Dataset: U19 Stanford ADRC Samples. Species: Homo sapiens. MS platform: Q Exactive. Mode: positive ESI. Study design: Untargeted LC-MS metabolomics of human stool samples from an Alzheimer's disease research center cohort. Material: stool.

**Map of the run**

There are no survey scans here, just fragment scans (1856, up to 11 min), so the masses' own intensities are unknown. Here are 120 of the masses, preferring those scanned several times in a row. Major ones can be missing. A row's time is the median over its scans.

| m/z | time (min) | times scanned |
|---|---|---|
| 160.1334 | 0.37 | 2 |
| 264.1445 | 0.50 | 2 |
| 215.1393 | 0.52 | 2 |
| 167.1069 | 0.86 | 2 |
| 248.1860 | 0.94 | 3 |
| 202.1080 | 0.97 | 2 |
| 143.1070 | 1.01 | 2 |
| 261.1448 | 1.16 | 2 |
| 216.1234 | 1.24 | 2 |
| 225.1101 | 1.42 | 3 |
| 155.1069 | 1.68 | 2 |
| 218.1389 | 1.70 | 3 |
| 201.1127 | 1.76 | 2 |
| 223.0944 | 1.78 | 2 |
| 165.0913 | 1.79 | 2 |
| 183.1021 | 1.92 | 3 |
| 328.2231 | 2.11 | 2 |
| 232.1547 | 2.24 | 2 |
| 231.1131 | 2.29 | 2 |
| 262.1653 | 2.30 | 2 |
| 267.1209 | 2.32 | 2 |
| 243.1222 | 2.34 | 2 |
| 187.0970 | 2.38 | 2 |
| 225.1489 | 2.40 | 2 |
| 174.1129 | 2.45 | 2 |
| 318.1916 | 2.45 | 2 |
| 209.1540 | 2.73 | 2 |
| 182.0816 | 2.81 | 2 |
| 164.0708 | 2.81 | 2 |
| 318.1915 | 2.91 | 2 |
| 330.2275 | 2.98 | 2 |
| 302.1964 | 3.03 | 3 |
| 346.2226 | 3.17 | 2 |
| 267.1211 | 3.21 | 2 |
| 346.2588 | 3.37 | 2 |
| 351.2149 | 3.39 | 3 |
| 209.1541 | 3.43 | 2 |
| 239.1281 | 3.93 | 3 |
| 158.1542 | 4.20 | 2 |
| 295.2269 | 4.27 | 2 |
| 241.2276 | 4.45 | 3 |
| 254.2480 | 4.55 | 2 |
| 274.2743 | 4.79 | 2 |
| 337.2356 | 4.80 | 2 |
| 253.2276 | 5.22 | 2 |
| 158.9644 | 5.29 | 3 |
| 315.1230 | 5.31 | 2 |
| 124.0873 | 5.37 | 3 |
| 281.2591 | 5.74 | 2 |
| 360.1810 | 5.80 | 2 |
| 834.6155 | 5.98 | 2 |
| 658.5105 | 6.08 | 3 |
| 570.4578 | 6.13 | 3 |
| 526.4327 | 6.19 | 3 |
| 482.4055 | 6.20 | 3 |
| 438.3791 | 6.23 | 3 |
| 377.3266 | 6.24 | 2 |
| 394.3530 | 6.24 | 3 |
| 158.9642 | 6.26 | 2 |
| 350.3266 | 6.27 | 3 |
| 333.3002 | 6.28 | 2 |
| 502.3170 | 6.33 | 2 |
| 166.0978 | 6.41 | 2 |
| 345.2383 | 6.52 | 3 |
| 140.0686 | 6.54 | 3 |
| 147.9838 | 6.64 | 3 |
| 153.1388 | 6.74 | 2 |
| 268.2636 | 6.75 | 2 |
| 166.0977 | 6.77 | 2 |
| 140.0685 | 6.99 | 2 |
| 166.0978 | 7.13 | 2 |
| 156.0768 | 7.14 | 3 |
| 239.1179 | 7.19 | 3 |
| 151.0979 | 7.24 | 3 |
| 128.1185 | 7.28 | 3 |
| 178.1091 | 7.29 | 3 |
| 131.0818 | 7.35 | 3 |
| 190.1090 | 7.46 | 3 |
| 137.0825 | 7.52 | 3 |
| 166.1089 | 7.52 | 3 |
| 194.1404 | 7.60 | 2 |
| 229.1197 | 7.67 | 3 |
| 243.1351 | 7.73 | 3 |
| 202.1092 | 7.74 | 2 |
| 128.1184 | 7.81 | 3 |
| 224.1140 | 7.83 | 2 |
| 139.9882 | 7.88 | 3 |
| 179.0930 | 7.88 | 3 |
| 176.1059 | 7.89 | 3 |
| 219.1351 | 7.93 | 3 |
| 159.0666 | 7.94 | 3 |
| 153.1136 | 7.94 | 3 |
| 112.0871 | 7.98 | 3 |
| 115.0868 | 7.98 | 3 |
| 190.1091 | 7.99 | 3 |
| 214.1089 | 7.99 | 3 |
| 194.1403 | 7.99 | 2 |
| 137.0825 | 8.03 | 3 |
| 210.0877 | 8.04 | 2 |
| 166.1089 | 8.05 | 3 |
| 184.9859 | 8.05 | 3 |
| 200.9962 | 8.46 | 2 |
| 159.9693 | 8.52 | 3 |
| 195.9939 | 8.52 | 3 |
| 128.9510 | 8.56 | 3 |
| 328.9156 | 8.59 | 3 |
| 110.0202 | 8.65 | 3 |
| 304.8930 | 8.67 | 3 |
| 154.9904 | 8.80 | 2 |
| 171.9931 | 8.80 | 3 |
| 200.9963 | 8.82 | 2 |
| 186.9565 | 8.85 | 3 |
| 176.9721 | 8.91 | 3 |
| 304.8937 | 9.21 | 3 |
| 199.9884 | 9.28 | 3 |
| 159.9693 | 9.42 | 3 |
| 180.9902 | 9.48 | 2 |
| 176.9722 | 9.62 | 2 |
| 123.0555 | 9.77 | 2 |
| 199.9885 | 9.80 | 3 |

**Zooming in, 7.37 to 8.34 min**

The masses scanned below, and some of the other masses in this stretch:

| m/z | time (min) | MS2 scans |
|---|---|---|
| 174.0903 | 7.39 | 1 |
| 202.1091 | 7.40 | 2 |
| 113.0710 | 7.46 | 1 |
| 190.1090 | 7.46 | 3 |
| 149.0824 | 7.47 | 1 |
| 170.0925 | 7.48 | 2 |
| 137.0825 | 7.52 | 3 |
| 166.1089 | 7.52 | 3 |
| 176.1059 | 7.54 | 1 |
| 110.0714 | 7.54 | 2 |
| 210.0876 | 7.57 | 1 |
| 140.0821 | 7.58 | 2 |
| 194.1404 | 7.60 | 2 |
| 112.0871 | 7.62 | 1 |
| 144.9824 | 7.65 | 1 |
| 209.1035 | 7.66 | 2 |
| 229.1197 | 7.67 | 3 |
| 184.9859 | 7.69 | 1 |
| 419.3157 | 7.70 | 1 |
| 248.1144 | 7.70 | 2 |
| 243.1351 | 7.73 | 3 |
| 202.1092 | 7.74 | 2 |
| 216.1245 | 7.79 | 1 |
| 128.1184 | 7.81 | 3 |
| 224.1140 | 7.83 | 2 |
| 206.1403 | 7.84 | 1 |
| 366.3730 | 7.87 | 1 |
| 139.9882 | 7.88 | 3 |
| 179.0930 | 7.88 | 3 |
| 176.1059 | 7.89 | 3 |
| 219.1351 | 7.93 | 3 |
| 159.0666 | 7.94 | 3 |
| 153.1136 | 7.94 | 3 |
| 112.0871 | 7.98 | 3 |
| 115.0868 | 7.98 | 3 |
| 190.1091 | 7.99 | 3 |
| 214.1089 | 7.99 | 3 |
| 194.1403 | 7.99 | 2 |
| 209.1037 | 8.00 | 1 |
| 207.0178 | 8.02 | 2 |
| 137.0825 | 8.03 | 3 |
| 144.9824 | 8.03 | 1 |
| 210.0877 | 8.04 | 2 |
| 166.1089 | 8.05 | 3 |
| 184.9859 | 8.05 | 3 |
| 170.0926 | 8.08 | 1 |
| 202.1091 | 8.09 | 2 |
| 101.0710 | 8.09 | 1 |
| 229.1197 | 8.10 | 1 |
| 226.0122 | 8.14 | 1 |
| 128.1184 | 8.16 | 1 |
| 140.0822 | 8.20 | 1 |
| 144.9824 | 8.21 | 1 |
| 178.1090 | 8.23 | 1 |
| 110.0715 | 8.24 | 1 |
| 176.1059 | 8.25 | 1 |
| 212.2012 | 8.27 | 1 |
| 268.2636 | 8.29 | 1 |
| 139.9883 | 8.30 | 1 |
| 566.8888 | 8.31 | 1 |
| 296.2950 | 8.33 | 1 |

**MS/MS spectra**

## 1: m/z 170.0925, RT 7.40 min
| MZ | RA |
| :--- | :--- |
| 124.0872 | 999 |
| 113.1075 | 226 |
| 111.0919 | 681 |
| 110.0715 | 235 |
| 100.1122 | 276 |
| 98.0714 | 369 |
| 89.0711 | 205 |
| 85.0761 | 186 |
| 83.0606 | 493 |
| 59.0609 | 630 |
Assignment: Ion C7H12N3O2+, likely [M+H]+ of C7H11N3O2; structure open.
Fragment ions: 59.0609 C2H7N2+; 83.0606 C4H7N2+ loss of C3H5NO2; 85.0761 C4H9N2+ loss of C3H3NO2; 89.0711 C3H9N2O+ loss of C4H3NO; 98.0714 C4H8N3+ loss of C3H4O2; 110.0715 C5H8N3+ loss of C2H4O2; 111.0919 C6H11N2+ loss of CHNO2; 124.0872 C6H10N3+ loss of CH2O2
Structure candidates, most likely first: 0.06 1-Methyl-L-histidine, Cn1cnc(CC(N)C(=O)O)c1 as [M+H]+; 0.06 3-methylhistidine, C[n+]1c[nH]cc1CC(N)C(=O)O as [M+H]+; 0.04 2-(1H-imidazol-5-ylmethylamino)propanoic acid, CC(NCc1cnc[nH]1)C(=O)O as [M+H]+; 0.84 something else

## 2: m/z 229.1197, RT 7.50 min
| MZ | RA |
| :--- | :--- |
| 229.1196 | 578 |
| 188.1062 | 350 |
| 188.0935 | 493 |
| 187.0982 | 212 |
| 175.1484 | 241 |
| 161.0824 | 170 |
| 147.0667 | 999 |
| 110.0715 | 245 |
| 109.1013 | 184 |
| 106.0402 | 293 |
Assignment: Best ion formula, uncertain: C11H13N6+.
Fragment ions: 106.0402 C5H4N3+; 110.0715 C5H8N3+; 147.0667 C7H7N4+ loss of C4H6N2; 161.0824 C8H9N4+ loss of C3H4N2; 187.0982 C10H11N4+ loss of CH2N2; 188.0935 C9H10N5+ loss of C2H3N; 188.1062 C10H12N4+•; 229.1196 C11H13N6+ (precursor)

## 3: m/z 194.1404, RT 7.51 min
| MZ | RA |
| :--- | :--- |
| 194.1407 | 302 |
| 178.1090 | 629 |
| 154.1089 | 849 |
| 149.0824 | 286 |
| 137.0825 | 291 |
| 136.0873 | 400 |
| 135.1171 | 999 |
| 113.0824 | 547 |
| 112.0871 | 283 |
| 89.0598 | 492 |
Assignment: Best ion formula, uncertain: C9H16N5+.
Fragment ions: 112.0871 C5H10N3+ loss of C4H6N2; 113.0824 C4H9N4+ loss of C5H7N; 136.0873 C7H10N3+ loss of C2H6N2; 137.0825 C6H9N4+ loss of C3H7N; 149.0824 C7H9N4+ loss of C2H7N; 154.1089 C6H12N5+ loss of C3H4; 178.1090 C8H12N5+ loss of CH4; 194.1407 C9H16N5+ (precursor)

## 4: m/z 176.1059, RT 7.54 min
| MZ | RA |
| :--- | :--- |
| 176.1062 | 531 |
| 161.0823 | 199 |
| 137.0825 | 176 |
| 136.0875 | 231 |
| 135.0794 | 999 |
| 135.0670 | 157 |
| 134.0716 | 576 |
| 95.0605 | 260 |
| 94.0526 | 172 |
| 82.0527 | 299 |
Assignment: Fragments with one fitting formula: 137.0825 C6H9N4+, 134.0716 C7H8N3+.

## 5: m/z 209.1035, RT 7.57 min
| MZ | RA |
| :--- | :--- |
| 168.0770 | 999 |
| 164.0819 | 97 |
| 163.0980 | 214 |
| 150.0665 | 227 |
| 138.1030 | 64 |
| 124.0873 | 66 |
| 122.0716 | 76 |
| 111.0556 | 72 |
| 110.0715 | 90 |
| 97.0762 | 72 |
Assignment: Best ion formula, uncertain: C9H13N4O2+.
Fragment ions: 97.0762 C5H9N2+; 110.0715 C5H8N3+ loss of C4H5NO2; 111.0556 C5H7N2O+ loss of C4H6N2O; 122.0716 C6H8N3+ loss of C3H5NO2; 124.0873 C6H10N3+ loss of C3H3NO2; 138.1030 C7H12N3+ loss of C2HNO2; 150.0665 C7H8N3O+ loss of C2H5NO; 163.0980 C8H11N4+ loss of CH2O2; 164.0819 C8H10N3O+ loss of CH3NO; 168.0770 C7H10N3O2+ loss of C2H3N

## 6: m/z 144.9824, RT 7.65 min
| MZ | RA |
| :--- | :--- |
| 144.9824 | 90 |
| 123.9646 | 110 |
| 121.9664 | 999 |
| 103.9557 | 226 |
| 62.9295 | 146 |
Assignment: Likely inorganic or metal-containing ion.

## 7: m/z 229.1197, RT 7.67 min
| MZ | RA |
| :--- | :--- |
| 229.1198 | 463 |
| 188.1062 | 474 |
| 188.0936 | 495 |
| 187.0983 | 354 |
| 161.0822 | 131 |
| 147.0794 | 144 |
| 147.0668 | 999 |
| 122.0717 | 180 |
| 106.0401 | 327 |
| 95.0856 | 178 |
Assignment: Best ion formula, uncertain: C11H13N6+. This scan alone may not settle the call.
Fragment ions: 95.0856 C7H11+; 106.0401 C5H4N3+; 122.0717 C6H8N3+; 147.0668 C7H7N4+ loss of C4H6N2; 147.0794 C8H9N3+•; 161.0822 C8H9N4+ loss of C3H4N2; 187.0983 C10H11N4+ loss of CH2N2; 188.0936 C9H10N5+ loss of C2H3N; 188.1062 C10H12N4+•; 229.1198 C11H13N6+ (precursor)

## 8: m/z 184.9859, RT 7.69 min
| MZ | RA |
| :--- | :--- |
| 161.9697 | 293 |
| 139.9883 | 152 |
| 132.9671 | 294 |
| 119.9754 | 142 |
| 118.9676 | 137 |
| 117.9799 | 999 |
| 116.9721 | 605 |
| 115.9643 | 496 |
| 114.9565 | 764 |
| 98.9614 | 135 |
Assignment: Likely inorganic or metal-containing ion. This scan alone may not settle the call.

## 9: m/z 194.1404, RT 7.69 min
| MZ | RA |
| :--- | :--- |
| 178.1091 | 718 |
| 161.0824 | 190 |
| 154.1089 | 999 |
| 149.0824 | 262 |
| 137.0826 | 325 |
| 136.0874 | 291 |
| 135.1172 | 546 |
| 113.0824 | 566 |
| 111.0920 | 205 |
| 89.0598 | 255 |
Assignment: Best ion formula, uncertain: C9H16N5+.
Fragment ions: 111.0920 C6H11N2+ loss of C3H5N3; 113.0824 C4H9N4+ loss of C5H7N; 136.0874 C7H10N3+ loss of C2H6N2; 137.0826 C6H9N4+ loss of C3H7N; 149.0824 C7H9N4+ loss of C2H7N; 154.1089 C6H12N5+ loss of C3H4; 178.1091 C8H12N5+ loss of CH4

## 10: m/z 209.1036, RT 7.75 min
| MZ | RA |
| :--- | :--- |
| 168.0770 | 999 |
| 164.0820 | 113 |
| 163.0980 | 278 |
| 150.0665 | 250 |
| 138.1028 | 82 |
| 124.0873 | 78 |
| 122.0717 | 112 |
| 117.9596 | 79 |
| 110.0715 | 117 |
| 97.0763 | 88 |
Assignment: Best ion formula, uncertain: C9H13N4O2+.
Fragment ions: 97.0763 C5H9N2+; 110.0715 C5H8N3+ loss of C4H5NO2; 122.0717 C6H8N3+ loss of C3H5NO2; 124.0873 C6H10N3+ loss of C3H3NO2; 138.1028 C7H12N3+ loss of C2HNO2; 150.0665 C7H8N3O+ loss of C2H5NO; 163.0980 C8H11N4+ loss of CH2O2; 164.0820 C8H10N3O+ loss of CH3NO; 168.0770 C7H10N3O2+ loss of C2H3N

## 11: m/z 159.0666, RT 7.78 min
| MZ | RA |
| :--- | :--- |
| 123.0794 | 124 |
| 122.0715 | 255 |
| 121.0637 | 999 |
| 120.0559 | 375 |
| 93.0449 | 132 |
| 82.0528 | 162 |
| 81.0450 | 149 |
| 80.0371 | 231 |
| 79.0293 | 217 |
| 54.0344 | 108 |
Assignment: Ranked ion formulas (unconfirmed): C8H7N4+ 0.86. Under C8H7N4+: assigned ions: 120.0559 C6H6N3+, 93.0449 C5H5N2+, 81.0450 C4H5N2+, 79.0293 C4H3N2+, 54.0344 C3H4N+.

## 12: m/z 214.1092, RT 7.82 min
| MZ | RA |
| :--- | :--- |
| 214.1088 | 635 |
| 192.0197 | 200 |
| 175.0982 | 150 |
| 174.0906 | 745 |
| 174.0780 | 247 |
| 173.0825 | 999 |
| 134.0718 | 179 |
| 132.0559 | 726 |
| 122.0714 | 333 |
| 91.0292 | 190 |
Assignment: Ion formula C11H12N5+; adduct and structure open. This scan alone may not settle the call.
Fragment ions: 91.0292 C5H3N2+; 122.0714 C6H8N3+ loss of C5H4N2; 132.0559 C7H6N3+ loss of C4H6N2; 134.0718 C7H8N3+ loss of C4H4N2; 173.0825 C9H9N4+ loss of C2H3N; 174.0780 C8H8N5+ loss of C3H4; 174.0906 C9H10N4+•; 175.0982 C9H11N4+ loss of C2HN; 214.1088 C11H12N5+ (precursor)

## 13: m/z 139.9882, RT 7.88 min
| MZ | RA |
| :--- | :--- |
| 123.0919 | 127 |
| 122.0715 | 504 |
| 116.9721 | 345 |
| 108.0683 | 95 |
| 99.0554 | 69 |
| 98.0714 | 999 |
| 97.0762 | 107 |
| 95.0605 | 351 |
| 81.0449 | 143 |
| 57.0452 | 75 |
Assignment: No annotation.

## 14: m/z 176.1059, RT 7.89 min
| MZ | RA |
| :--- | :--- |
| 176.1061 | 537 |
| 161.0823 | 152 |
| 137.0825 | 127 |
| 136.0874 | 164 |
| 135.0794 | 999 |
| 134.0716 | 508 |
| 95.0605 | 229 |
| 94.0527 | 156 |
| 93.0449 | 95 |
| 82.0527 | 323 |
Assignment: Fragments with one fitting formula: 137.0825 C6H9N4+, 134.0716 C7H8N3+.

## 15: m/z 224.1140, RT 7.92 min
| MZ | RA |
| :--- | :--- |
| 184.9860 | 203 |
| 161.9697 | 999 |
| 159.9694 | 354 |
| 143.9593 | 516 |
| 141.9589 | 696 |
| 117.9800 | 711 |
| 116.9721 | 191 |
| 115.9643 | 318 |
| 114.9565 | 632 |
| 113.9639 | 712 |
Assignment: Unassigned.

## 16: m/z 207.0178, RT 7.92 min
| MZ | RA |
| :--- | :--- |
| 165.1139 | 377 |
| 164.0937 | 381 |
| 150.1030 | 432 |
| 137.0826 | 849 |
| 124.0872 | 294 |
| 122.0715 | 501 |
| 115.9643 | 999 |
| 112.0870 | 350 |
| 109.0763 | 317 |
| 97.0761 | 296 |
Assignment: Unknown.

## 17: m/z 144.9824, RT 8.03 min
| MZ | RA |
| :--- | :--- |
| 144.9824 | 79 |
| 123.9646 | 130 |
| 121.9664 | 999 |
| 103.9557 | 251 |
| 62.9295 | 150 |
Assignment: Likely inorganic or metal-containing ion.

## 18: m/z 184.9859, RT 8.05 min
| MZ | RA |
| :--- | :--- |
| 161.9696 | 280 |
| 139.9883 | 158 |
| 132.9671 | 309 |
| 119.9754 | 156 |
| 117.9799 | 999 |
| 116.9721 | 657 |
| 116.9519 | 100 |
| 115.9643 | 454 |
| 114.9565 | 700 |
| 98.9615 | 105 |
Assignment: Likely inorganic or metal-containing ion.

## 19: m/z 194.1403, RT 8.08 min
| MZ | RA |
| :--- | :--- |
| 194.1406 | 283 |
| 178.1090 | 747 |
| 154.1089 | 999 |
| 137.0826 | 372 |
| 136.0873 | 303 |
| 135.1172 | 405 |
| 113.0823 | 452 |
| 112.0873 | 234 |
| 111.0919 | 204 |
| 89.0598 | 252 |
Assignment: Best ion formula, uncertain: C9H16N5+.
Fragment ions: 111.0919 C6H11N2+ loss of C3H5N3; 112.0873 C5H10N3+ loss of C4H6N2; 113.0823 C4H9N4+ loss of C5H7N; 136.0873 C7H10N3+ loss of C2H6N2; 137.0826 C6H9N4+ loss of C3H7N; 154.1089 C6H12N5+ loss of C3H4; 178.1090 C8H12N5+ loss of CH4; 194.1406 C9H16N5+ (precursor)

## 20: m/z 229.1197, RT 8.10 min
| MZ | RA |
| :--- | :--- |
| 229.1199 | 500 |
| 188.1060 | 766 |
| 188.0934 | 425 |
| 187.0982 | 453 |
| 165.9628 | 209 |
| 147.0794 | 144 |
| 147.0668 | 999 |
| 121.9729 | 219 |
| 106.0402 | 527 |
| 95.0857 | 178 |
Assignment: Best ion formula, uncertain: C11H13N6+. This scan alone may not settle the call.
Fragment ions: 95.0857 C7H11+; 106.0402 C5H4N3+; 147.0668 C7H7N4+ loss of C4H6N2; 147.0794 C8H9N3+•; 187.0982 C10H11N4+ loss of CH2N2; 188.0934 C9H10N5+ loss of C2H3N; 188.1060 C10H12N4+•; 229.1199 C11H13N6+ (precursor)

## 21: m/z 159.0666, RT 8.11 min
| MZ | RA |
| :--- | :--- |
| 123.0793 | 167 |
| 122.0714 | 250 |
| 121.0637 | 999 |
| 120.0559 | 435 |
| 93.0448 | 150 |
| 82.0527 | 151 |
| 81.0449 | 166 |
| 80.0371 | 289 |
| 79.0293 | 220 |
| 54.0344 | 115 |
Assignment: Ranked ion formulas (unconfirmed): C8H7N4+ 0.85. Under C8H7N4+: assigned ions: 120.0559 C6H6N3+, 93.0448 C5H5N2+, 81.0449 C4H5N2+, 79.0293 C4H3N2+, 54.0344 C3H4N+.

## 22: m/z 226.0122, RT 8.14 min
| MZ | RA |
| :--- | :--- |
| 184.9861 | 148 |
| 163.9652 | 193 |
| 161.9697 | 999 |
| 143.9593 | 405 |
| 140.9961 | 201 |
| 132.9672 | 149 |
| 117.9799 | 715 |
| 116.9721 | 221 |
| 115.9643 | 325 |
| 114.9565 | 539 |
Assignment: Likely inorganic or metal-containing ion.

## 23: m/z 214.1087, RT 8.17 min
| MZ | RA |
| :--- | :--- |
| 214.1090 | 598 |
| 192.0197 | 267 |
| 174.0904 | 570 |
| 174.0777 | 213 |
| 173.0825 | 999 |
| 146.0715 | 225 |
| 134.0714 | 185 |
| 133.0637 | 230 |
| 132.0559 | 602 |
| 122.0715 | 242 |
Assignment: Ion formula C11H12N5+; adduct and structure open. This scan alone may not settle the call.
Fragment ions: 122.0715 C6H8N3+ loss of C5H4N2; 132.0559 C7H6N3+ loss of C4H6N2; 133.0637 C7H7N3+•; 134.0714 C7H8N3+ loss of C4H4N2; 146.0715 C8H8N3+ loss of C3H4N2; 173.0825 C9H9N4+ loss of C2H3N; 174.0777 C8H8N5+ loss of C3H4; 174.0904 C9H10N4+•; 214.1090 C11H12N5+ (precursor)

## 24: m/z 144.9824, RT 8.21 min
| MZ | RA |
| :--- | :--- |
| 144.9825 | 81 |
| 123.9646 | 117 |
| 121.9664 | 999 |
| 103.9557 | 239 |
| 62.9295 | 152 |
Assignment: Likely inorganic or metal-containing ion.

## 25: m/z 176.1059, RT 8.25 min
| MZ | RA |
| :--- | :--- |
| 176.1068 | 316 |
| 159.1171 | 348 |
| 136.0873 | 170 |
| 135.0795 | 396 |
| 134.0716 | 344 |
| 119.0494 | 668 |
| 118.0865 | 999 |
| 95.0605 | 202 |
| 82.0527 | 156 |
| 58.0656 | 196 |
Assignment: Fragments with one fitting formula: 136.0873 C7H10N3+, 134.0716 C7H8N3+, 58.0656 C3H8N+.

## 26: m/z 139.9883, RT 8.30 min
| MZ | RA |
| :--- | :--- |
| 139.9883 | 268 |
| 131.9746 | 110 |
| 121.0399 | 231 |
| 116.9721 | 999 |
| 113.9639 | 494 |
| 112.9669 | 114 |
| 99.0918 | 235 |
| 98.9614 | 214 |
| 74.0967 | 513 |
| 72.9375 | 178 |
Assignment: Likely inorganic or metal-containing ion. This scan alone may not settle the call.

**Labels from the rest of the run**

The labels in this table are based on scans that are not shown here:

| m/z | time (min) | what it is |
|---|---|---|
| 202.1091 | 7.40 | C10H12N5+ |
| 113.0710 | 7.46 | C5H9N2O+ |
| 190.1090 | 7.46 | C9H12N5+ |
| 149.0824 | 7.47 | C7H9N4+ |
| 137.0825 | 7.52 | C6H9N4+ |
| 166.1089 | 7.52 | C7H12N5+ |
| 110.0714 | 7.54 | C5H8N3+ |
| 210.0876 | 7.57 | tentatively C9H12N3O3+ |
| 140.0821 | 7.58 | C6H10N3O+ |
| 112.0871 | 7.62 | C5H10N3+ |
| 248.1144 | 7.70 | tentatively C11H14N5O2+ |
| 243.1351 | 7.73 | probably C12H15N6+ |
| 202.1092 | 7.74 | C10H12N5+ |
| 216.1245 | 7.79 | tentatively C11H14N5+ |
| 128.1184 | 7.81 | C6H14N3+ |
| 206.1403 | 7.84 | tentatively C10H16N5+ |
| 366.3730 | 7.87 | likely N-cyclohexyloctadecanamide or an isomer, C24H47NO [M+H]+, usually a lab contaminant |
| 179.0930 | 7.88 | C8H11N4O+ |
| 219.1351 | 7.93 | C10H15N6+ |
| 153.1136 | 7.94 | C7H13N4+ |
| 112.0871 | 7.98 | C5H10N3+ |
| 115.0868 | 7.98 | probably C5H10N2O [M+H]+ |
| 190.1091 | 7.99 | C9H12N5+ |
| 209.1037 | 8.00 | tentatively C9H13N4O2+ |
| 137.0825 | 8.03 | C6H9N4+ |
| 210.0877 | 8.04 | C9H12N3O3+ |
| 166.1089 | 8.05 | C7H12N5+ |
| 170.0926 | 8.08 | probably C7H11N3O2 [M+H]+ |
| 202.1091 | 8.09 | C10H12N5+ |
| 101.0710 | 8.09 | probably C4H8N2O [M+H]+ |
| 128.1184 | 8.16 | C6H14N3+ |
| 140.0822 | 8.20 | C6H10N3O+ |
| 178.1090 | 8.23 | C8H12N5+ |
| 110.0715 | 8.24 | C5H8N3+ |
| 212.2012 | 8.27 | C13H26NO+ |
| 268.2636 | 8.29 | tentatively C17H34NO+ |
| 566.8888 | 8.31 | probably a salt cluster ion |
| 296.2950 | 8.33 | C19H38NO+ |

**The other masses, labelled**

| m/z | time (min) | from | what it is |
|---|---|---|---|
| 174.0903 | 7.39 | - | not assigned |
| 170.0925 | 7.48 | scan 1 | probably C7H11N3O2 [M+H]+ |
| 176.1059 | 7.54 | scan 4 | not assigned |
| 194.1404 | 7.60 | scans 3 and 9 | tentatively C9H16N5+ |
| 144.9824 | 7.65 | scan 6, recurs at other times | probably an inorganic or metal-containing ion (perhaps background, or a peak's tail) |
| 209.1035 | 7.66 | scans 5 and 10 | tentatively C9H13N4O2+ |
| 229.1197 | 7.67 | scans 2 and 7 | tentatively C11H13N6+ |
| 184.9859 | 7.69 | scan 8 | probably an inorganic or metal-containing ion |
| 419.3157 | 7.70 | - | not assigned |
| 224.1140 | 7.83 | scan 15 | not assigned |
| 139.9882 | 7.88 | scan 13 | not assigned |
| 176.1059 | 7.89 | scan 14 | not assigned |
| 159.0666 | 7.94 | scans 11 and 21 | not assigned |
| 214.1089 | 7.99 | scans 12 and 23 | probably C11H12N5+ |
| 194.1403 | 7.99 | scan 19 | tentatively C9H16N5+ |
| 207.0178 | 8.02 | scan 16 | not assigned |
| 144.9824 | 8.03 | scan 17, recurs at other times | probably an inorganic or metal-containing ion (perhaps background, or a peak's tail) |
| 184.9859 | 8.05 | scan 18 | probably an inorganic or metal-containing ion |
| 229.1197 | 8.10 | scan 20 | tentatively C11H13N6+ |
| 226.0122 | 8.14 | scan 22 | probably an inorganic or metal-containing ion |
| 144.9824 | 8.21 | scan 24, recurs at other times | probably an inorganic or metal-containing ion (perhaps background, or a peak's tail) |
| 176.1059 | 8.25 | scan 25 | not assigned |
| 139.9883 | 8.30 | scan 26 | probably an inorganic or metal-containing ion |